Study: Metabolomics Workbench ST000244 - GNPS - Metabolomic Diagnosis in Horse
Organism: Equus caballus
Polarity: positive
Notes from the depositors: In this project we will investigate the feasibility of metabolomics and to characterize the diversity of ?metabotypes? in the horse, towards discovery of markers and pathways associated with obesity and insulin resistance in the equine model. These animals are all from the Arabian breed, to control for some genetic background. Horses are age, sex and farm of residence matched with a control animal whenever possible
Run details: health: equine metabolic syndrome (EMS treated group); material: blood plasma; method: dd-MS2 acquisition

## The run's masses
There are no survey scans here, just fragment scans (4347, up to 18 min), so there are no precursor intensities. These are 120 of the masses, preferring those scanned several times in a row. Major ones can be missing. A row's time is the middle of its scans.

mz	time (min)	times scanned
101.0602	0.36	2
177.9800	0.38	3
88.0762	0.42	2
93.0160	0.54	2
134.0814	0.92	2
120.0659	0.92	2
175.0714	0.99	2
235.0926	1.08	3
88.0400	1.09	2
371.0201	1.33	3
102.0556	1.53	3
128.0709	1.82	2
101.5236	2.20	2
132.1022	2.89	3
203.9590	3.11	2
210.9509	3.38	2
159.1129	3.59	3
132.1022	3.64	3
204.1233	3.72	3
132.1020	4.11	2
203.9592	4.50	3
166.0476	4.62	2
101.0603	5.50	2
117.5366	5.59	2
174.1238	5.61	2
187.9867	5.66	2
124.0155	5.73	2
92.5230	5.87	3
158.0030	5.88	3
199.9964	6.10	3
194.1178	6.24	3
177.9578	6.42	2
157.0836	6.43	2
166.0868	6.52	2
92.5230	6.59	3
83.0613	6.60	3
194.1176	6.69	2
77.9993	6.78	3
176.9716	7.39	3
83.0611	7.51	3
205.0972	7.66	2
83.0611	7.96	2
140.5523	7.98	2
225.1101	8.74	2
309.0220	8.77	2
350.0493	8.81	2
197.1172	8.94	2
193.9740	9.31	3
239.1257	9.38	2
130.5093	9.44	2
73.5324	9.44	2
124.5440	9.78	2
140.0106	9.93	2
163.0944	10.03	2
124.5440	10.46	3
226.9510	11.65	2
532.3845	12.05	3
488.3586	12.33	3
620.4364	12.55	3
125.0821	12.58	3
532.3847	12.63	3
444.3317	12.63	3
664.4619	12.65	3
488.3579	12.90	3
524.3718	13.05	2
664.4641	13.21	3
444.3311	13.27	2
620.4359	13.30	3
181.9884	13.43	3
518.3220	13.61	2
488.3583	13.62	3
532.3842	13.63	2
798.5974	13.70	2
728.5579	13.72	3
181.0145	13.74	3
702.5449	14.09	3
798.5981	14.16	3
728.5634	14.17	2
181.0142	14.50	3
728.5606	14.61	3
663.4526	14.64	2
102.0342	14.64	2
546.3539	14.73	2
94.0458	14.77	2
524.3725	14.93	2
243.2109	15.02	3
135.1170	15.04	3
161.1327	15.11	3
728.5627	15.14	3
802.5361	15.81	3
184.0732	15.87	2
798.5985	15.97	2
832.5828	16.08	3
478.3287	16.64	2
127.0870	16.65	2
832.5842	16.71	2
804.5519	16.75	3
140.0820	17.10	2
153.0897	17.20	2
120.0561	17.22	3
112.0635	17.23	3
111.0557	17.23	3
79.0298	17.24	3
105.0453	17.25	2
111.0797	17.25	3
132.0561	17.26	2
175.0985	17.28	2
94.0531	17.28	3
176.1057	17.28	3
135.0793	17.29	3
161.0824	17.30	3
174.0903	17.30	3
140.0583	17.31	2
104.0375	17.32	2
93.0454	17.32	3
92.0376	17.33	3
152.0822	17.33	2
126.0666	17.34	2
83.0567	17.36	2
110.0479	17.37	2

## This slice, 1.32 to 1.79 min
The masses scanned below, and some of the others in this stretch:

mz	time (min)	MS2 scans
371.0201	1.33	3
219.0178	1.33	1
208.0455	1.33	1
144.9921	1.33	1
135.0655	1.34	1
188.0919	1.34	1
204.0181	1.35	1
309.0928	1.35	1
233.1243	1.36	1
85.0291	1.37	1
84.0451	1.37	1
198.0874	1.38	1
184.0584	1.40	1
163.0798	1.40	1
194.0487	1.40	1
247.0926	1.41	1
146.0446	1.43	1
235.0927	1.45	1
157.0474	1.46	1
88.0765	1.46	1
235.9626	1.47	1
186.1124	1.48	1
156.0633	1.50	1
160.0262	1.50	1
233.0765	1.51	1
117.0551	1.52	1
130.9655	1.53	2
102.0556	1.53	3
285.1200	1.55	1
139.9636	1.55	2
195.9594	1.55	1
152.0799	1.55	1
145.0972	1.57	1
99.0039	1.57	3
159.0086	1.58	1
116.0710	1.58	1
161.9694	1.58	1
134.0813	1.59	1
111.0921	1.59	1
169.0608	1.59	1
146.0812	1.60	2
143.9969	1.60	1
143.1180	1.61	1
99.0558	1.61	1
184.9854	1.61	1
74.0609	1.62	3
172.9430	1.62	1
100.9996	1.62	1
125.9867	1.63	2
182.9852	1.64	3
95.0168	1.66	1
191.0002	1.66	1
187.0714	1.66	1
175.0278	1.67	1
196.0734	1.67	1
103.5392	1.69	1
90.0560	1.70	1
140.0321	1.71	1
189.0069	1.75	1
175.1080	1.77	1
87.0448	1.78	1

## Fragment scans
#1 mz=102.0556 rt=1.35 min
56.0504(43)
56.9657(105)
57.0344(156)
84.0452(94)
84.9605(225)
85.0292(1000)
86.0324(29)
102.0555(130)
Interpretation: Composition C4H8NO2+; not identified further. Confidence 0.92.
Fragment ions:
- m/z 102.0555 C4H8NO2+ (precursor)
- m/z 85.0292 C4H5O2+
- m/z 84.0452 C4H6NO+
- m/z 57.0344 C3H5O+
- m/z 56.0504 C3H6N+

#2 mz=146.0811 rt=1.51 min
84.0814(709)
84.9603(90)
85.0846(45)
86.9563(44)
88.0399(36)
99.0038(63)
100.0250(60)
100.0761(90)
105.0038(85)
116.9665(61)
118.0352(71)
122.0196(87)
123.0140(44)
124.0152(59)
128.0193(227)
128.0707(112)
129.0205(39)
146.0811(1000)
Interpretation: Composition C6H12NO3+; not identified further. Confidence 0.99.
Fragment ions:
- m/z 146.0811 C6H12NO3+ (precursor)
- m/z 128.0707 C6H10NO2+
- m/z 100.0761 C5H10NO+
- m/z 88.0399 C3H6NO2+
- m/z 84.0814 C5H10N+

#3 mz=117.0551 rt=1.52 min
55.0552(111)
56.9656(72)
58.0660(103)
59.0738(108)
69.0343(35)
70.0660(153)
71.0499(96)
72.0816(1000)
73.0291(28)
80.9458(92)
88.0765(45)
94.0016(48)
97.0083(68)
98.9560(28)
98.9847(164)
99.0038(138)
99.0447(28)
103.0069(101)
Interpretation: By mass alone: 71.0499 C4H7O+, 55.0552 C4H7+.

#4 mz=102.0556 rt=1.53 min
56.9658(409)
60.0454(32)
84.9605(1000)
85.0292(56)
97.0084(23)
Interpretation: Composition C4H8NO2+; not identified further. Some main peaks are unassigned, so the spectrum may be mixed.

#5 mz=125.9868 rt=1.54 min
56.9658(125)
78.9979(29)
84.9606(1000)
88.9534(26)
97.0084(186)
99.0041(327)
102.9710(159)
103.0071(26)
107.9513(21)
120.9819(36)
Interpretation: Likely inorganic or metal-containing ion. Confidence 0.80.

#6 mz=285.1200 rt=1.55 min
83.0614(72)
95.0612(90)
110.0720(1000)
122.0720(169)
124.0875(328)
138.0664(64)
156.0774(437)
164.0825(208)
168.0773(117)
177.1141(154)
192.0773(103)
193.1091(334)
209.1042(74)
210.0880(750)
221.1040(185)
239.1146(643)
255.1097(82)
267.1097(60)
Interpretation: Ion C11H17N4O5+, likely [M+H]+ of C11H16N4O5; structure open. Confidence 0.99.
Fragment ions:
- m/z 267.1097 C11H15N4O4+
- m/z 255.1097 C10H15N4O4+
- m/z 239.1146 C10H15N4O3+
- m/z 221.1040 C10H13N4O2+
- m/z 210.0880 C9H12N3O3+
- m/z 209.1042 C9H13N4O2+
- m/z 192.0773 C9H10N3O2+
- m/z 168.0773 C7H10N3O2+
- m/z 164.0825 C8H10N3O+
- m/z 156.0774 C6H10N3O2+
- m/z 138.0664 C6H8N3O+
- m/z 124.0875 C6H10N3+
- m/z 122.0720 C6H8N3+
- m/z 110.0720 C5H8N3+
- m/z 95.0612 C5H7N2+
- m/z 83.0614 C4H7N2+
Candidates for C11H16N4O5 [M+H]+, with the chance of each:
- O=C(O)CNCCC(=O)NC(Cc1cnc[nH]1)C(=O)O (in silico): 0.15
- something else: 0.85

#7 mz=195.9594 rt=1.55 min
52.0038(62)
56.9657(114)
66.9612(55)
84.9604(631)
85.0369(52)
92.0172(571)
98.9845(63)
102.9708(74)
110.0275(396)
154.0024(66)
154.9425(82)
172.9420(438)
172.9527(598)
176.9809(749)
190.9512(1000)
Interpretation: Likely inorganic or metal-containing ion. Confidence 0.80.

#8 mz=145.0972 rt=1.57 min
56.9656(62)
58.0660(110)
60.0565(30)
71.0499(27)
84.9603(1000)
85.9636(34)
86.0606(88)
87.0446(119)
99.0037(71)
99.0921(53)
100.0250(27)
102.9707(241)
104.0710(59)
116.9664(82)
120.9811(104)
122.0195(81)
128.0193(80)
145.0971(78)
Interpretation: Ion C6H13N2O2+, likely [M+H]+ of C6H12N2O2; structure open. Some main peaks are unassigned, so the spectrum may be mixed.

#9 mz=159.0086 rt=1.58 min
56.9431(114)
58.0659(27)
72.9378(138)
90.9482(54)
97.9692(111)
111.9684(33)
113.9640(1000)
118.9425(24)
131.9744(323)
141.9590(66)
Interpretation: Likely inorganic or metal-containing ion. Confidence 0.80.

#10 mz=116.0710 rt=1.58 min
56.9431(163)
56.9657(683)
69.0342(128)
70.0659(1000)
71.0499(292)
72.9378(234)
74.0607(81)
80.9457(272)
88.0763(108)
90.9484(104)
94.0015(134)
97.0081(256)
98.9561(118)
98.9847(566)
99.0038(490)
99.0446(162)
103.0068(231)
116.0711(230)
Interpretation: Ion C5H10NO2+, likely [M+H]+ of C5H9NO2; structure open. Some main peaks are unassigned, so the spectrum may be mixed.

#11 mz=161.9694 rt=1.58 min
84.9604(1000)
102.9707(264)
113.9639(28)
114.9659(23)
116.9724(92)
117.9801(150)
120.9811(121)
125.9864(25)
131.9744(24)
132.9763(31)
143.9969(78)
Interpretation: Likely inorganic or metal-containing ion. Confidence 0.80.

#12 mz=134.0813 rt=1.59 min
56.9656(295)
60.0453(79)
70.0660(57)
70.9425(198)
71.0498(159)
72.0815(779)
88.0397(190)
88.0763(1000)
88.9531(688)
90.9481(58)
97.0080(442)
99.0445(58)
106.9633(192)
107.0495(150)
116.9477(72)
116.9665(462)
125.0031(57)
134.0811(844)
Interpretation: Ion C5H12NO3+, likely [M+H]+ of C5H11NO3; structure open.

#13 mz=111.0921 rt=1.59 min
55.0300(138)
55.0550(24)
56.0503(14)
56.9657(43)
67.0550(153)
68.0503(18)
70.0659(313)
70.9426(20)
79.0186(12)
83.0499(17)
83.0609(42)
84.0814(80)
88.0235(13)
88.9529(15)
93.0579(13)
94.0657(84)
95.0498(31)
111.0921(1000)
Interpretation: Composition C6H11N2+; not identified further. Confidence 1.00.
Fragment ions:
- m/z 111.0921 C6H11N2+ (precursor)
- m/z 94.0657 C6H8N+
- m/z 84.0814 C5H10N+
- m/z 83.0609 C4H7N2+
- m/z 70.0659 C4H8N+
- m/z 68.0503 C4H6N+
- m/z 67.0550 C5H7+
- m/z 56.0503 C3H6N+
- m/z 55.0550 C4H7+
- m/z 55.0300 C2H3N2+

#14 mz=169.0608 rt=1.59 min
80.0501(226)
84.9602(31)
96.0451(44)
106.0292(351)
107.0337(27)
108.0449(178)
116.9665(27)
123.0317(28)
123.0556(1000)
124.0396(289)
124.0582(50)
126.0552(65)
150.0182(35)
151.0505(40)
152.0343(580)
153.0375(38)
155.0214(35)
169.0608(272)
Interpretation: Ion C7H9N2O3+, likely [M+H]+ of C7H8N2O3; structure open. Confidence 0.96.
Fragment ions:
- m/z 169.0608 C7H9N2O3+ (precursor)
- m/z 152.0343 C7H6NO3+
- m/z 126.0552 C6H8NO2+
- m/z 124.0396 C6H6NO2+
- m/z 123.0556 C6H7N2O+
- m/z 108.0449 C6H6NO+
- m/z 106.0292 C6H4NO+
- m/z 96.0451 C5H6NO+
- m/z 80.0501 C5H6N+

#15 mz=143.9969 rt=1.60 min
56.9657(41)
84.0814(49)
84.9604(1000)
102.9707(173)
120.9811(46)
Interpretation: Likely inorganic or metal-containing ion. Confidence 0.80.

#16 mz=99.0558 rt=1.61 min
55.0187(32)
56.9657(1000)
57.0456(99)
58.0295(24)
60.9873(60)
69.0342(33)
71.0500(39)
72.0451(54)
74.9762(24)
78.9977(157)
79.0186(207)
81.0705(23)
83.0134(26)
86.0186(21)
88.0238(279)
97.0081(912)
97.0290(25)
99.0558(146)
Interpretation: Tentative composition C4H7N2O+. The call may need more than this one scan. Some main peaks are unassigned, so the spectrum may be mixed.

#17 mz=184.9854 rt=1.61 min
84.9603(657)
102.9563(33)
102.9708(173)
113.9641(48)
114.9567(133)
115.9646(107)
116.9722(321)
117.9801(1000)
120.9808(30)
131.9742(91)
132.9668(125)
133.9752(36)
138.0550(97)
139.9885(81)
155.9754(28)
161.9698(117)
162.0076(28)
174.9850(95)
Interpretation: Likely inorganic or metal-containing ion. Confidence 0.80.

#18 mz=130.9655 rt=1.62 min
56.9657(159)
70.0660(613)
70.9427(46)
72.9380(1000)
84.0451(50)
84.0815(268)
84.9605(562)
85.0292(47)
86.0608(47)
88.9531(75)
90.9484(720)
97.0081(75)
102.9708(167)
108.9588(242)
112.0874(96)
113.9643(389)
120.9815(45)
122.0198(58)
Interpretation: Likely inorganic or metal-containing ion. Confidence 0.80.

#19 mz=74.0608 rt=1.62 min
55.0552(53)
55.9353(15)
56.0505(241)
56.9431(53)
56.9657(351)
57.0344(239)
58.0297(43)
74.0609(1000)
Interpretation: Ion C3H8NO+, likely [M+H]+ of C3H7NO; structure open. Confidence 0.96.
Fragment ions:
- m/z 74.0609 C3H8NO+ (precursor)
- m/z 58.0297 C2H4NO+
- m/z 57.0344 C3H5O+
- m/z 56.0505 C3H6N+
Candidates for C3H7NO [M+H]+, with the chance of each:
- Aminoacetone, CC(=O)CN: 0.25
- Propanamide, CCC(N)=O: 0.04
- 3-Aminopropanal, NCCC=O: 0.03
- something else: 0.68

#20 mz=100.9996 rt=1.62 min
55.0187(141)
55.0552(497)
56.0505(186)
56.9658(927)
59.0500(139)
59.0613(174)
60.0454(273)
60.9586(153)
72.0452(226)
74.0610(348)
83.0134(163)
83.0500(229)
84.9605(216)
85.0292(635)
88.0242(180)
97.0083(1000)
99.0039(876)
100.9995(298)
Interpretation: Unknown.

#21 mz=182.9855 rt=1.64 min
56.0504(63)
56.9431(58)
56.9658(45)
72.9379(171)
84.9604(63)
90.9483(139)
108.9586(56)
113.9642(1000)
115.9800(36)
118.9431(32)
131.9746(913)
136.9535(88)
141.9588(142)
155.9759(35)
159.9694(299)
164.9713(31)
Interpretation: Likely inorganic or metal-containing ion. Confidence 0.80.

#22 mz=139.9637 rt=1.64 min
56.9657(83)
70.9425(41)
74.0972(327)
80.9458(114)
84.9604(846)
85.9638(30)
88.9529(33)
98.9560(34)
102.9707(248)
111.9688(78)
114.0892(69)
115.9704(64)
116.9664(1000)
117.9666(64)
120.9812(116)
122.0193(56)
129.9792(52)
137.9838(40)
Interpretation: Likely inorganic or metal-containing ion. Confidence 0.80.

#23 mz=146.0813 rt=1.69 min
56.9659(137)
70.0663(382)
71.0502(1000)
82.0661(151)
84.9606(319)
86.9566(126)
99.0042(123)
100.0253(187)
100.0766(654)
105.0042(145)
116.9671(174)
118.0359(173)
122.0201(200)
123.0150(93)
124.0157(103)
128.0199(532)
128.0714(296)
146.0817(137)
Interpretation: Ion C6H12NO3+, likely [M+H]+ of C6H11NO3; structure open. Confidence 0.94.
Fragment ions:
- m/z 146.0817 C6H12NO3+ (precursor)
- m/z 128.0714 C6H10NO2+
- m/z 100.0766 C5H10NO+
- m/z 82.0661 C5H8N+
- m/z 71.0502 C4H7O+
- m/z 70.0663 C4H8N+

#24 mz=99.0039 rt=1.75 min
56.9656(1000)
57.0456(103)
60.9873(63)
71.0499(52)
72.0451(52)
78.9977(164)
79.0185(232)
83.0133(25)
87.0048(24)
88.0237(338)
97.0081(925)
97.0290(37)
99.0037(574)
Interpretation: Losses from the precursor: HF to 78.9977.

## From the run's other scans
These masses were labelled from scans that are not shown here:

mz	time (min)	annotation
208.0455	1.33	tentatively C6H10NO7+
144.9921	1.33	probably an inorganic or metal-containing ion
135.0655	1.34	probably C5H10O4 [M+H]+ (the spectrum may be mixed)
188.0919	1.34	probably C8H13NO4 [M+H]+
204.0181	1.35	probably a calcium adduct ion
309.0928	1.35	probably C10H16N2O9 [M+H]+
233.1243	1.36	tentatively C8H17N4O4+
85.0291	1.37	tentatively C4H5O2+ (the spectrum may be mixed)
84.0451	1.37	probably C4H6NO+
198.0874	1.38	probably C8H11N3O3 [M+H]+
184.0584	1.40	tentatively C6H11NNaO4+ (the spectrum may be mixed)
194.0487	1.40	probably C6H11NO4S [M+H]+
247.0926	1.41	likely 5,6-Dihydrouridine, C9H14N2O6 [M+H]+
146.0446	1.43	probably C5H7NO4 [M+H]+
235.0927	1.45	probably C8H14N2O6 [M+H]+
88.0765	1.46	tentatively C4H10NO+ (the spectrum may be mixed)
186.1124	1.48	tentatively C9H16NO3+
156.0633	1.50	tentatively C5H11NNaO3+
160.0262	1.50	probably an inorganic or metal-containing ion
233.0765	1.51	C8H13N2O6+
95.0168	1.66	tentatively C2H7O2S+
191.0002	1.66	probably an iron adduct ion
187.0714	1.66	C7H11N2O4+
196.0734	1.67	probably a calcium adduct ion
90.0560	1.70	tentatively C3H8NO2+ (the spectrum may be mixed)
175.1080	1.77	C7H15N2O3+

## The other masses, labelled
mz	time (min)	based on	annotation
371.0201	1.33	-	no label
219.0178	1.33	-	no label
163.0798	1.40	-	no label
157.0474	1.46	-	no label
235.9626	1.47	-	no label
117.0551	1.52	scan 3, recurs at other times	no label (perhaps background, or a peak's tail)
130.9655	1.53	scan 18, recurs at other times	probably an inorganic or metal-containing ion (perhaps background, or a peak's tail)
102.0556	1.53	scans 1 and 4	C4H8NO2+
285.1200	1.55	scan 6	probably C11H16N4O5 [M+H]+
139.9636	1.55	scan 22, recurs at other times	probably an inorganic or metal-containing ion (perhaps background, or a peak's tail)
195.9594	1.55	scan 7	probably an inorganic or metal-containing ion
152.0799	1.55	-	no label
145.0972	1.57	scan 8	probably C6H12N2O2 [M+H]+ (the spectrum may be mixed)
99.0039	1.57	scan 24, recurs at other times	no label (perhaps background, or a peak's tail)
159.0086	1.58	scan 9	probably an inorganic or metal-containing ion
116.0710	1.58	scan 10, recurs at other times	probably C5H9NO2 [M+H]+ (the spectrum may be mixed) (perhaps background, or a peak's tail)
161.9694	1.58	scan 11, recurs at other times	probably an inorganic or metal-containing ion (perhaps background, or a peak's tail)
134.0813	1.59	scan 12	probably C5H11NO3 [M+H]+
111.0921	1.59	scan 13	C6H11N2+
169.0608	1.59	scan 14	probably C7H8N2O3 [M+H]+
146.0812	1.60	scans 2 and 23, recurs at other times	probably C6H11NO3 [M+H]+ (perhaps background, or a peak's tail)
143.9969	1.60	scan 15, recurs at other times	probably an inorganic or metal-containing ion (perhaps background, or a peak's tail)
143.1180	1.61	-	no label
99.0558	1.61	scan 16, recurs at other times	tentatively C4H7N2O+ (the spectrum may be mixed) (perhaps background, or a peak's tail)
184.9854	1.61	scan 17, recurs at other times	probably an inorganic or metal-containing ion (perhaps background, or a peak's tail)
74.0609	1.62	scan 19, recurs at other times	probably C3H7NO [M+H]+ (perhaps background, or a peak's tail)
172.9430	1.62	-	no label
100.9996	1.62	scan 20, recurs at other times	no label (perhaps background, or a peak's tail)
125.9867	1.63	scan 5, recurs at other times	probably an inorganic or metal-containing ion (perhaps background, or a peak's tail)
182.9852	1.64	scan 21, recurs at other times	probably an inorganic or metal-containing ion (perhaps background, or a peak's tail)
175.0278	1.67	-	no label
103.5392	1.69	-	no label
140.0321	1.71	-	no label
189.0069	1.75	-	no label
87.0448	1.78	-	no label